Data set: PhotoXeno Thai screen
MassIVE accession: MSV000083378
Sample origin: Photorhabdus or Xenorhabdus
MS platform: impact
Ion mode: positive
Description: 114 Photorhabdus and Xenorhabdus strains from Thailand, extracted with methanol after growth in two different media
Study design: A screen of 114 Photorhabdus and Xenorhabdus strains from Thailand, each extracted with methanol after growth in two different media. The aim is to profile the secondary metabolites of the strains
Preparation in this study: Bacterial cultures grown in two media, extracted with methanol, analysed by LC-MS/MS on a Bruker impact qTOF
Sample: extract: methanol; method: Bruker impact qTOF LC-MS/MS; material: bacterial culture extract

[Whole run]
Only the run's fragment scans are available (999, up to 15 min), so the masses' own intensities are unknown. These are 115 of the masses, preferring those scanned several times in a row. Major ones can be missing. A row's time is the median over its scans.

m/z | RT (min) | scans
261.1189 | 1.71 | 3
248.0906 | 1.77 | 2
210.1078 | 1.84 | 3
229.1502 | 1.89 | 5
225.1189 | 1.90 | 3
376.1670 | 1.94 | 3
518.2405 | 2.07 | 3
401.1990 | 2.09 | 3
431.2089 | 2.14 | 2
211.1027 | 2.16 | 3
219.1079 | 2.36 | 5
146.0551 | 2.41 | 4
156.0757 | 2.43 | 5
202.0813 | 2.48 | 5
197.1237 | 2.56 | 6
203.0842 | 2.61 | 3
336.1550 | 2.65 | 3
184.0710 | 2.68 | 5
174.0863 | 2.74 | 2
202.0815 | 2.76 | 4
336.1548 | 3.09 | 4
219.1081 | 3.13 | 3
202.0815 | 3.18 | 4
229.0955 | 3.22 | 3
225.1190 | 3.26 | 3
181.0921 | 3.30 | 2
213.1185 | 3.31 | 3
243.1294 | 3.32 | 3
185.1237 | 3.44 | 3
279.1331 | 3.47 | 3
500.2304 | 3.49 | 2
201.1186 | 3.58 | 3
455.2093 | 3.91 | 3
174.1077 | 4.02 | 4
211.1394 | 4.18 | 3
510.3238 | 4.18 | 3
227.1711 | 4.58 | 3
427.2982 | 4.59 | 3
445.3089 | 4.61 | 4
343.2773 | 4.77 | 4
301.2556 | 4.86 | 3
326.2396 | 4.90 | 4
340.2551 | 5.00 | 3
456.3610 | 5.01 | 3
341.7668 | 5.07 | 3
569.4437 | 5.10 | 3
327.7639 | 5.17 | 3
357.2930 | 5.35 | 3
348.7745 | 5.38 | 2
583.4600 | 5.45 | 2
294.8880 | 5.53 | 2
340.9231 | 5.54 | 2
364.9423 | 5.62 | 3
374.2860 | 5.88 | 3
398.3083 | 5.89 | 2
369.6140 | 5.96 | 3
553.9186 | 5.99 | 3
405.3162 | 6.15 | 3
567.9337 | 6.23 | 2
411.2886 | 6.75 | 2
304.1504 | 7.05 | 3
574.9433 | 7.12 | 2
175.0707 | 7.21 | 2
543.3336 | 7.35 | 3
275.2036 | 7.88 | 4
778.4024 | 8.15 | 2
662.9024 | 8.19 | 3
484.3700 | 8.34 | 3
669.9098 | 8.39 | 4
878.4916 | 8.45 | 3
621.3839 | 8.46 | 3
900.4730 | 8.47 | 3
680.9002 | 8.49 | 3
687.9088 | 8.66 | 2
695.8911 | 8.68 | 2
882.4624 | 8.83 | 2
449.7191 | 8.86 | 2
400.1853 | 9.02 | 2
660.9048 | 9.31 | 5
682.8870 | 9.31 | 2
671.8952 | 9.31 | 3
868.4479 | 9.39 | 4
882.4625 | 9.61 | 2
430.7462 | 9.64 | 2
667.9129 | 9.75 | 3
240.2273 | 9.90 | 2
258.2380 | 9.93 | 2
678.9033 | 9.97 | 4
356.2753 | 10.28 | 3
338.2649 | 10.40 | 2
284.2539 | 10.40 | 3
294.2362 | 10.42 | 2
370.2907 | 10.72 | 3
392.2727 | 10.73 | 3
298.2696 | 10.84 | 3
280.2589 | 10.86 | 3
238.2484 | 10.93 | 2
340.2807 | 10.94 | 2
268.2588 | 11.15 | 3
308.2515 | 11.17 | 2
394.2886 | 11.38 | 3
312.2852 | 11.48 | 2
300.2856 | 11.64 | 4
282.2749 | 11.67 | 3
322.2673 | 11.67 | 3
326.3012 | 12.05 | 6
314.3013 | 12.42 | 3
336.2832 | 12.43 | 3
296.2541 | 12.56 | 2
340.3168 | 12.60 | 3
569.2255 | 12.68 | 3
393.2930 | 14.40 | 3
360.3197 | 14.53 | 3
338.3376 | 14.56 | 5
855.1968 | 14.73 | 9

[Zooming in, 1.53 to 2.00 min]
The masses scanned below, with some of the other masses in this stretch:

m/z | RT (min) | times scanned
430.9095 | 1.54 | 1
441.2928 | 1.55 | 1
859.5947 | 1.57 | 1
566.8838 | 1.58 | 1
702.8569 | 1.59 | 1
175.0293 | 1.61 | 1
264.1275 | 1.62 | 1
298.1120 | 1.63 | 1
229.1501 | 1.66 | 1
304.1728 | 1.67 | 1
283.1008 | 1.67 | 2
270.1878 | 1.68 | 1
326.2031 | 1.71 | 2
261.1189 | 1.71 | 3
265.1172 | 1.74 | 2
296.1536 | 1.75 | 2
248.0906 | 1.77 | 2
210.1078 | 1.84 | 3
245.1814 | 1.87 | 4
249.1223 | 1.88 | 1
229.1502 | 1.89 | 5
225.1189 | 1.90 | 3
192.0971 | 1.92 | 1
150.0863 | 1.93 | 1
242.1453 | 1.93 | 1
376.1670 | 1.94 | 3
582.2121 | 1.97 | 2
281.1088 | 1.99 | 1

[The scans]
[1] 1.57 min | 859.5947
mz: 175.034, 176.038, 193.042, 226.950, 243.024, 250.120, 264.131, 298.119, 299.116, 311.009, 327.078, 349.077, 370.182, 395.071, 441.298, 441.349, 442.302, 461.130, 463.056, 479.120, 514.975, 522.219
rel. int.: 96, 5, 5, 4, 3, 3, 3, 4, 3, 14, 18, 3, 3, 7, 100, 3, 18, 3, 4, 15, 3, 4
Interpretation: Ion formula C52H84NaO8+; adduct and structure open. This scan alone may not settle the call. Estimated probability 0.91.
Fragment ions:
175.034 C8H8NaO3+
Chance of each structure for C26H42O4 [2M+Na]+:
Diisononyl phthalate, CC(C)CCCCCCOC(=O)c1ccccc1C(=O)OCCCCCCC(C)C (29%)
Dinonyl phthalate, CCCCCCCCCOC(=O)c1ccccc1C(=O)OCCCCCCCCC (5%)
bis(2-ethylheptyl) benzene-1,2-dicarboxylate, CCCCCC(CC)COC(=O)c1ccccc1C(=O)OCC(CC)CCCCC (4%)
bis(2,6-dimethylheptyl) benzene-1,2-dicarboxylate, CC(C)CCCC(C)COC(=O)c1ccccc1C(=O)OCC(C)CCCC(C)C (4%)
Di(2,6-dimethyl-4-heptyl) phthalate, CC(C)CC(CC(C)C)OC(=O)c1ccccc1C(=O)OC(CC(C)C)CC(C)C (3%)
none of these (55%)

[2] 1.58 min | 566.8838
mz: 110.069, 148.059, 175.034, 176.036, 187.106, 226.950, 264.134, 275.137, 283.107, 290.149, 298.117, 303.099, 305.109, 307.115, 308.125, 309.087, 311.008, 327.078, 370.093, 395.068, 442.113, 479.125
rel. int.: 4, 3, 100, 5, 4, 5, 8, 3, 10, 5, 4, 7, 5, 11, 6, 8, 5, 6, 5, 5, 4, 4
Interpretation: Reads as inorganic or metal-containing ion. This scan alone may not settle the call. Estimated probability 0.67.

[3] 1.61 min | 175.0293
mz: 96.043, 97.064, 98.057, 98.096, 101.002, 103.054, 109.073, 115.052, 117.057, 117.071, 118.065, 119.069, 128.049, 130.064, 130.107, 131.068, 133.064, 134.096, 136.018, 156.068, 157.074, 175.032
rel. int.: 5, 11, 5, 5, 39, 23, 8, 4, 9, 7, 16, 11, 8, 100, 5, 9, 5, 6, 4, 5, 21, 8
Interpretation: Unassigned.

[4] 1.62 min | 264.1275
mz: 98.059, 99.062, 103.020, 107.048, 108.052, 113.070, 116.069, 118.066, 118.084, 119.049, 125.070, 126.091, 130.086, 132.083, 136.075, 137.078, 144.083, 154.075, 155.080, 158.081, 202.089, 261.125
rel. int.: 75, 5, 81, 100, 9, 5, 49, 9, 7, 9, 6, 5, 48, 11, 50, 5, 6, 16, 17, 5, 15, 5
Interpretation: By mass alone: 118.084 C5H12NO2+, 116.069 C5H10NO2+.

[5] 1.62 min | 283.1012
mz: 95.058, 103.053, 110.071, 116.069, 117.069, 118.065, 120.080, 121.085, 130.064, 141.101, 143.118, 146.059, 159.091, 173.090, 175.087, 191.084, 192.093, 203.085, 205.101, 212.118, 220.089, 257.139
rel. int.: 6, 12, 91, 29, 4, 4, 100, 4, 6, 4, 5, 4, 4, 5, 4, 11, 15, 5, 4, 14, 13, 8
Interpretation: Tentatively cyclo(tyrosyl-prolyl), O=C1NC(Cc2ccc(O)cc2)C(=O)N2CCCC12 or a related isomer (C14H16N2O3, [M+Na]+). This ion alone may not settle the call. Estimated probability 0.64.
Fragment ions:
141.101 C7H13N2O+
130.064 C9H8N+
120.080 C8H10N+
116.069 C5H10NO2+

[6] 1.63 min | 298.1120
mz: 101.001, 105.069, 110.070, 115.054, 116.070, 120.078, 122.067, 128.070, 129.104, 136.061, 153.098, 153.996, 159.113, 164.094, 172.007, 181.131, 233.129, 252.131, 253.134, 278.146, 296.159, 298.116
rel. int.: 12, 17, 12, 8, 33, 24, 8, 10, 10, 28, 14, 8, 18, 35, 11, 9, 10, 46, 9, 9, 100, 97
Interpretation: Ion formula C11H16N5O5+; adduct and structure open. This scan alone may not settle the call.

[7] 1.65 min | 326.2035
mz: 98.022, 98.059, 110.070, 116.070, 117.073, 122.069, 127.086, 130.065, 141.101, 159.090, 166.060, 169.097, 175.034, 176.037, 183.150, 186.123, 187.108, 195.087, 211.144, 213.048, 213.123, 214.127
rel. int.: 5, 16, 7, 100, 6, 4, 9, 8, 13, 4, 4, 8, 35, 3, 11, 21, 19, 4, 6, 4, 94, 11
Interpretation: Tentatively Ile-Pro-Pro, CCC(C)C(N)C(=O)N1CCCC1C(=O)N1CCCC1C(=O)O or a related isomer (C16H27N3O4, [M+H]+). Estimated probability 0.52.
Fragment ions:
213.123 C10H17N2O3+
211.144 C11H19N2O2+
187.108 C8H15N2O3+
186.123 C8H16N3O2+
183.150 C10H19N2O+
169.097 C8H13N2O2+
141.101 C7H13N2O+
130.065 C9H8N+
127.086 C6H11N2O+
116.070 C5H10NO2+
110.070 C5H8N3+
98.059 C5H8NO+
98.022 C4H4NO2+
Chance of each structure for C16H27N3O4 [M+H]+:
Ile-Pro-Pro, CCC(C)C(N)C(=O)N1CCCC1C(=O)N1CCCC1C(=O)O (38%)
Leu-Pro-Pro, CC(C)CC(N)C(=O)N1CCCC1C(=O)N1CCCC1C(=O)O (30%)
none of these (32%)

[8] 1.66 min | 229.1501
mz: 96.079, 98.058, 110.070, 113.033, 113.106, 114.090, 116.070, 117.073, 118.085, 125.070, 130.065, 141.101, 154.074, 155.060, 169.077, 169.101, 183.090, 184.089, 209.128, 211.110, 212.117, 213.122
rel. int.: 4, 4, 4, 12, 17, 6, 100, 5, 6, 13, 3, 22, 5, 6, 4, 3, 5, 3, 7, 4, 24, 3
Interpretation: By mass alone: 118.085 C5H12NO2+.

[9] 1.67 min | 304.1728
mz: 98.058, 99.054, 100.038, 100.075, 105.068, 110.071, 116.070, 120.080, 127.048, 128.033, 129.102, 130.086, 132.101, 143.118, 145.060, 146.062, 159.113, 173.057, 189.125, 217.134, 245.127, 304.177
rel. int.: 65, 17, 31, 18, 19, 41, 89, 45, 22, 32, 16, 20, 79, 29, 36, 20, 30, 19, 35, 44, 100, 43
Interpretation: By mass alone: 116.070 C5H10NO2+.

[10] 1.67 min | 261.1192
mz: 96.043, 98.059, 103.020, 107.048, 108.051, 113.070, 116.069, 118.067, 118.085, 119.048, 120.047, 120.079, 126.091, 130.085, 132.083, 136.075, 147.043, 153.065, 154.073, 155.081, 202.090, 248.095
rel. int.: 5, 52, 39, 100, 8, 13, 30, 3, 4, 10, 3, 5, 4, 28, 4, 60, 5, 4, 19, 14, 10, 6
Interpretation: Comes out with scan 5, and the two masses fit one molecule, C14H16N2O3, as [M+Na]+ there and [M+H]+ here. Likely cyclo(tyrosyl-prolyl), O=C1NC(Cc2ccc(O)cc2)C(=O)N2CCCC12 or a close isomer (C14H16N2O3, [M+H]+). Estimated probability 0.83.
Fragment ions:
155.081 C7H11N2O2+
147.043 C9H7O2+
136.075 C8H10NO+
130.085 C6H12NO2+
126.091 C7H12NO+
120.079 C8H10N+
119.048 C8H7O+
118.085 C5H12NO2+
116.069 C5H10NO2+
113.070 C5H9N2O+
107.048 C7H7O+
98.059 C5H8NO+
96.043 C5H6NO+

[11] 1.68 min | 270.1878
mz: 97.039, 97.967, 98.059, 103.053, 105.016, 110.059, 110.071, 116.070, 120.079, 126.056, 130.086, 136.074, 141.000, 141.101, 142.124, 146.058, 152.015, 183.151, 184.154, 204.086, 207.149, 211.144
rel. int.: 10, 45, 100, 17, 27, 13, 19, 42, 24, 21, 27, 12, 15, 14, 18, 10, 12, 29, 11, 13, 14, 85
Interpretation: C12H24N5O2+; most likely C12H23N5O2 as [M+H]+. No structure assigned. This scan alone may not settle the call. Estimated probability 0.84.
Fragment ions:
211.144 C11H19N2O2+ loss of CH5N3
146.058 C9H8NO+
141.101 C7H13N2O+
130.086 C6H12NO2+
126.056 C6H8NO2+
120.079 C8H10N+
116.070 C5H10NO2+
110.071 C5H8N3+
110.059 C6H8NO+
103.053 C8H7+
98.059 C5H8NO+
97.039 C4H5N2O+
Chance of each structure for C12H23N5O2 [M+H]+:
cyclo(L-Leu-Arg), CC(C)CC1NC(=O)C(CCCNC(=N)N)NC1=O (49%)
CCC(C)C1NC(=O)C(CCCNC(=N)N)NC1=O (in silico) (4%)
none of these (47%)

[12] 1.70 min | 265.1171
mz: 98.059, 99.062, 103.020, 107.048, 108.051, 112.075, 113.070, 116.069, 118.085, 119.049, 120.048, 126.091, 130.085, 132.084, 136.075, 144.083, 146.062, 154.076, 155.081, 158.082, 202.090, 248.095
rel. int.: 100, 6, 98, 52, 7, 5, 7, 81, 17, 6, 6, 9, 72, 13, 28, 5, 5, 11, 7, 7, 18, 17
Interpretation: Best ion formula, uncertain: C10H21N2O4S+. This scan alone may not settle the call. Estimated probability 0.54.
Fragment ions:
248.095 C10H18NO4S+ loss of NH3
202.090 C9H16NO2S+ loss of CH5NO2
158.082 C7H12NO3+
155.081 C7H11N2O2+
146.062 C6H12NOS+
144.083 C7H14NS+
136.075 C8H10NO+
132.084 C6H14NS+
130.085 C6H12NO2+
126.091 C7H12NO+
120.048 C4H10NOS+
119.049 C8H7O+
118.085 C5H12NO2+
116.069 C5H10NO2+
113.070 C5H9N2O+
112.075 C6H10NO+
107.048 C7H7O+
103.020 C4H7OS+
98.059 C5H8NO+

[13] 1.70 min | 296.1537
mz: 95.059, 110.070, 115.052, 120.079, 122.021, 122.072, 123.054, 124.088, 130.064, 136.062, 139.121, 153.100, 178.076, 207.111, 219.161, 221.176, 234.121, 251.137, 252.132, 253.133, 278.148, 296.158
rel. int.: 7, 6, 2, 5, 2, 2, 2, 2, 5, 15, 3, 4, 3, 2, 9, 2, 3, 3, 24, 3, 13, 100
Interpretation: Unassigned.

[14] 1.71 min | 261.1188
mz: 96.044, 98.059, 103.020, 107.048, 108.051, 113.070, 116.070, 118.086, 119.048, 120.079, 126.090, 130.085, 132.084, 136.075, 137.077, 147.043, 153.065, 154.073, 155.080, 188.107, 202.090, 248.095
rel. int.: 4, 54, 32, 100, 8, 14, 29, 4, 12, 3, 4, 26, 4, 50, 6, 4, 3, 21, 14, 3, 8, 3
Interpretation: Comes out with scan 5, and together they fit one molecule, C14H16N2O3, as [M+Na]+ there and [M+H]+ here. Likely cyclo(tyrosyl-prolyl), O=C1NC(Cc2ccc(O)cc2)C(=O)N2CCCC12 or a close isomer (C14H16N2O3, [M+H]+). Estimated probability 0.83.
Fragment ions:
155.080 C7H11N2O2+
136.075 C8H10NO+
130.085 C6H12NO2+
119.048 C8H7O+
118.086 C5H12NO2+
116.070 C5H10NO2+
113.070 C5H9N2O+
107.048 C7H7O+
98.059 C5H8NO+
96.044 C5H6NO+

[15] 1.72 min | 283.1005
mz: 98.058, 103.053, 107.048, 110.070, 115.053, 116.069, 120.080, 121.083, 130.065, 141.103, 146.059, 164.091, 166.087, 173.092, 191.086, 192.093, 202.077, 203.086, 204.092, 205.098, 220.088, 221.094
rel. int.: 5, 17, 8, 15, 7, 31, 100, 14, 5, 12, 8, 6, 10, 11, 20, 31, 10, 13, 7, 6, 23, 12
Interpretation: Comes out with scan 10, and the two masses fit one molecule, C14H16N2O3, as [M+H]+ there and [M+Na]+ here. Likely cyclo(tyrosyl-prolyl), O=C1NC(Cc2ccc(O)cc2)C(=O)N2CCCC12 or a close isomer (C14H16N2O3, [M+Na]+). This ion alone may not settle the call. Estimated probability 0.77.
Fragment ions:
146.059 C9H8NO+
141.103 C7H13N2O+
130.065 C9H8N+
120.080 C8H10N+
116.069 C5H10NO2+

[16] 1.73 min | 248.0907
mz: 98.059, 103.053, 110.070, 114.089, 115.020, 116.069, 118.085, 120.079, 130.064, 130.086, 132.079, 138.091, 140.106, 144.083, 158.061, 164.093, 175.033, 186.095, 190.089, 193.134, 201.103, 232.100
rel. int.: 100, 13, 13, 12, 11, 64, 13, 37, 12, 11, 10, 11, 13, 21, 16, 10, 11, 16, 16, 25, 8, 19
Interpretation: Tentative formulas, best first: C10H18NO4S+, score 0.23. By mass alone: 118.085 C5H12NO2+, 116.069 C5H10NO2+.

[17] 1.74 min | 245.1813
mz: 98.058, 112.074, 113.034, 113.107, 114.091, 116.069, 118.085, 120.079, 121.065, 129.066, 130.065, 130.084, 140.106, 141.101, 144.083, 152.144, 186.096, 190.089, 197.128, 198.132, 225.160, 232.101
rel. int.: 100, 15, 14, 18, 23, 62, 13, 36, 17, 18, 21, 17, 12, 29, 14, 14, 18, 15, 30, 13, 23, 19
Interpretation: By mass alone: 152.144 C10H18N+, 113.107 C6H13N2+.

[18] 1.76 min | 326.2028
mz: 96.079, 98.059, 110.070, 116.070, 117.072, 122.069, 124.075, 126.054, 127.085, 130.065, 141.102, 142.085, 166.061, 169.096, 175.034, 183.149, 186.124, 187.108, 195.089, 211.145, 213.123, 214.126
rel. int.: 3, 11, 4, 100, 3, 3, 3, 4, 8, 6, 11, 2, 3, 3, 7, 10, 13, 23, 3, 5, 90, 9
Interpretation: Tentatively Ile-Pro-Pro, CCC(C)C(N)C(=O)N1CCCC1C(=O)N1CCCC1C(=O)O or a related isomer (C16H27N3O4, [M+H]+). Estimated probability 0.52.
Fragment ions:
213.123 C10H17N2O3+
187.108 C8H15N2O3+
186.124 C8H16N3O2+
183.149 C10H19N2O+
141.102 C7H13N2O+
130.065 C9H8N+
127.085 C6H11N2O+
126.054 C6H8NO2+
116.070 C5H10NO2+
110.070 C5H8N3+
98.059 C5H8NO+
Chance of each structure for C16H27N3O4 [M+H]+:
Ile-Pro-Pro, CCC(C)C(N)C(=O)N1CCCC1C(=O)N1CCCC1C(=O)O (38%)
Leu-Pro-Pro, CC(C)CC(N)C(=O)N1CCCC1C(=O)N1CCCC1C(=O)O (30%)
none of these (32%)

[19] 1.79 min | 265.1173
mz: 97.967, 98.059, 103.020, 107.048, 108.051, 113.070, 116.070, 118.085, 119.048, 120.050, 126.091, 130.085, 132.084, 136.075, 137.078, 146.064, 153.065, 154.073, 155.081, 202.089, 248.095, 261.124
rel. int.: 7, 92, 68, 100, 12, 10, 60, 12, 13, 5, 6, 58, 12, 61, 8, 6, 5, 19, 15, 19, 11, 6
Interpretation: C10H21N2O4S+; most likely C10H20N2O4S as [M+H]+. No structure assigned. Estimated probability 0.86. Class: Carboxylic acids and derivatives.
Fragment ions:
248.095 C10H18NO4S+ loss of NH3
202.089 C9H16NO2S+ loss of CH5NO2
155.081 C7H11N2O2+
153.065 C7H9N2O2+
146.064 C6H12NOS+
136.075 C8H10NO+
132.084 C6H14NS+
130.085 C6H12NO2+
126.091 C7H12NO+
119.048 C8H7O+
118.085 C5H12NO2+
116.070 C5H10NO2+
113.070 C5H9N2O+
107.048 C7H7O+
103.020 C4H7OS+
98.059 C5H8NO+
97.967 C3NOS+

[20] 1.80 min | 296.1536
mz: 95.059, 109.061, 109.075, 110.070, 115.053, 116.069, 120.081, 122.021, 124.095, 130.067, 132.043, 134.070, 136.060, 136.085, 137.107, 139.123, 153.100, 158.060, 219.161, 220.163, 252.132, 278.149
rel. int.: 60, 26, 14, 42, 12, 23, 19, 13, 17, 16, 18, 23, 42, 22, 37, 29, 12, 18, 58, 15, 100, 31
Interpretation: By mass alone: 139.123 C8H15N2+, 116.069 C5H10NO2+.

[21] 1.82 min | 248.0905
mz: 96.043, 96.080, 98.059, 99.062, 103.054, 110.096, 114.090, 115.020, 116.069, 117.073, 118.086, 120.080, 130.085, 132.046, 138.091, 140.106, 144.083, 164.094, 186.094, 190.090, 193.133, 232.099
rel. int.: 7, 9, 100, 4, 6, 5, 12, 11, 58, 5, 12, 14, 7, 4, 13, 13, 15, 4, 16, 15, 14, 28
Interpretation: Appears at about the same time as scan 19, and the two masses fit one molecule, C10H20N2O4S, as [M+H]+ there and [M+H-NH3]+ here. Without that clue: Tentative formulas, best first: C13H14NO4+, score 0.39. By mass alone: 118.086 C5H12NO2+, 116.069 C5H10NO2+.

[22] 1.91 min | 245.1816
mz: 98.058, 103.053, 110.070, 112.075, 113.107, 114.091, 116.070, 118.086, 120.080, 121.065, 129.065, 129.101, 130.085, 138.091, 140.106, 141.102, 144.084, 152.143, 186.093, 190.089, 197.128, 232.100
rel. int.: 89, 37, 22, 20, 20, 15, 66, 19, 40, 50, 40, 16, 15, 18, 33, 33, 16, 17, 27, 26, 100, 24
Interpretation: Tentative formulas, best first: C12H25N2O3+, score 0.11. By mass alone: 113.107 C6H13N2+.

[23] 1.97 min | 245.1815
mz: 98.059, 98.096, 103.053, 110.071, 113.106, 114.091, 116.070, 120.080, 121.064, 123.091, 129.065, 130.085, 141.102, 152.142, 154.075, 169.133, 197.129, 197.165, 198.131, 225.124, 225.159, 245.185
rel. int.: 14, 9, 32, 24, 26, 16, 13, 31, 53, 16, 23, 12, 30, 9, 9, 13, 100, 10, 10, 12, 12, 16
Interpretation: Tentative formulas, best first: C12H25N2O3+, score 0.15. By mass alone: 98.096 C6H12N+.

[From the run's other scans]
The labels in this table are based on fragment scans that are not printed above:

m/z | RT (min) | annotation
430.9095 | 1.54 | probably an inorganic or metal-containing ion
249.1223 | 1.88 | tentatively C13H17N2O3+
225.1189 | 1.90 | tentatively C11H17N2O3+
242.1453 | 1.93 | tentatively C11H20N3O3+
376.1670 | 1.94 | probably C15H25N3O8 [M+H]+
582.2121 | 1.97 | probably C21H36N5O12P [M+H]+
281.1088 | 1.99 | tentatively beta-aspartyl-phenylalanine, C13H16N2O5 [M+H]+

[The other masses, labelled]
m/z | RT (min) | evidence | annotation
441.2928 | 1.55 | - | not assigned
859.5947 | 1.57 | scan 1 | probably C52H84NaO8+
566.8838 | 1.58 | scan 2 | probably an inorganic or metal-containing ion
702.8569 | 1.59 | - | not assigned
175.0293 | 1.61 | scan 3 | not assigned
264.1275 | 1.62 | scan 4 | not assigned
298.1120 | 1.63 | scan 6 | probably C11H16N5O5+
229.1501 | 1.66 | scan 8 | not assigned
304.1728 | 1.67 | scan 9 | not assigned
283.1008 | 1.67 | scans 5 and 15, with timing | probably [M+Na]+ of the molecule that gives 261.1189 (likely cyclo(tyrosyl-prolyl) or an isomer)
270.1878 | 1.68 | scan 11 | probably C12H23N5O2 [M+H]+
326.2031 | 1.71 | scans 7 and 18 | tentatively Ile-Pro-Pro or an isomer, C16H27N3O4 [M+H]+
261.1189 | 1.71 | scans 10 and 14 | likely cyclo(tyrosyl-prolyl) or an isomer, C14H16N2O3 [M+H]+
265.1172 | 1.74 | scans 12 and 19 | probably C10H20N2O4S [M+H]+
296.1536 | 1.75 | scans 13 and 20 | not assigned
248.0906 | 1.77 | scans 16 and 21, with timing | probably [M+H-NH3]+ of the molecule that gives 265.1172 (C10H20N2O4S)
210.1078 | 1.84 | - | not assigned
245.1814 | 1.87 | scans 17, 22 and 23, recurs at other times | not assigned (perhaps background, or a peak's tail)
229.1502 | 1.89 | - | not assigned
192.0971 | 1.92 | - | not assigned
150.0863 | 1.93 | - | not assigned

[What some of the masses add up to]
- At 1.71 min, 2 masses probably come from one molecule, likely cyclo(tyrosyl-prolyl) or an isomer (C14H16N2O3): 261.1189 [M+H]+ and 283.1008 [M+Na]+.
- At 1.74 min, 2 masses probably come from one molecule, C10H20N2O4S: 265.1172 [M+H]+ and 248.0906 [M+H-NH3]+.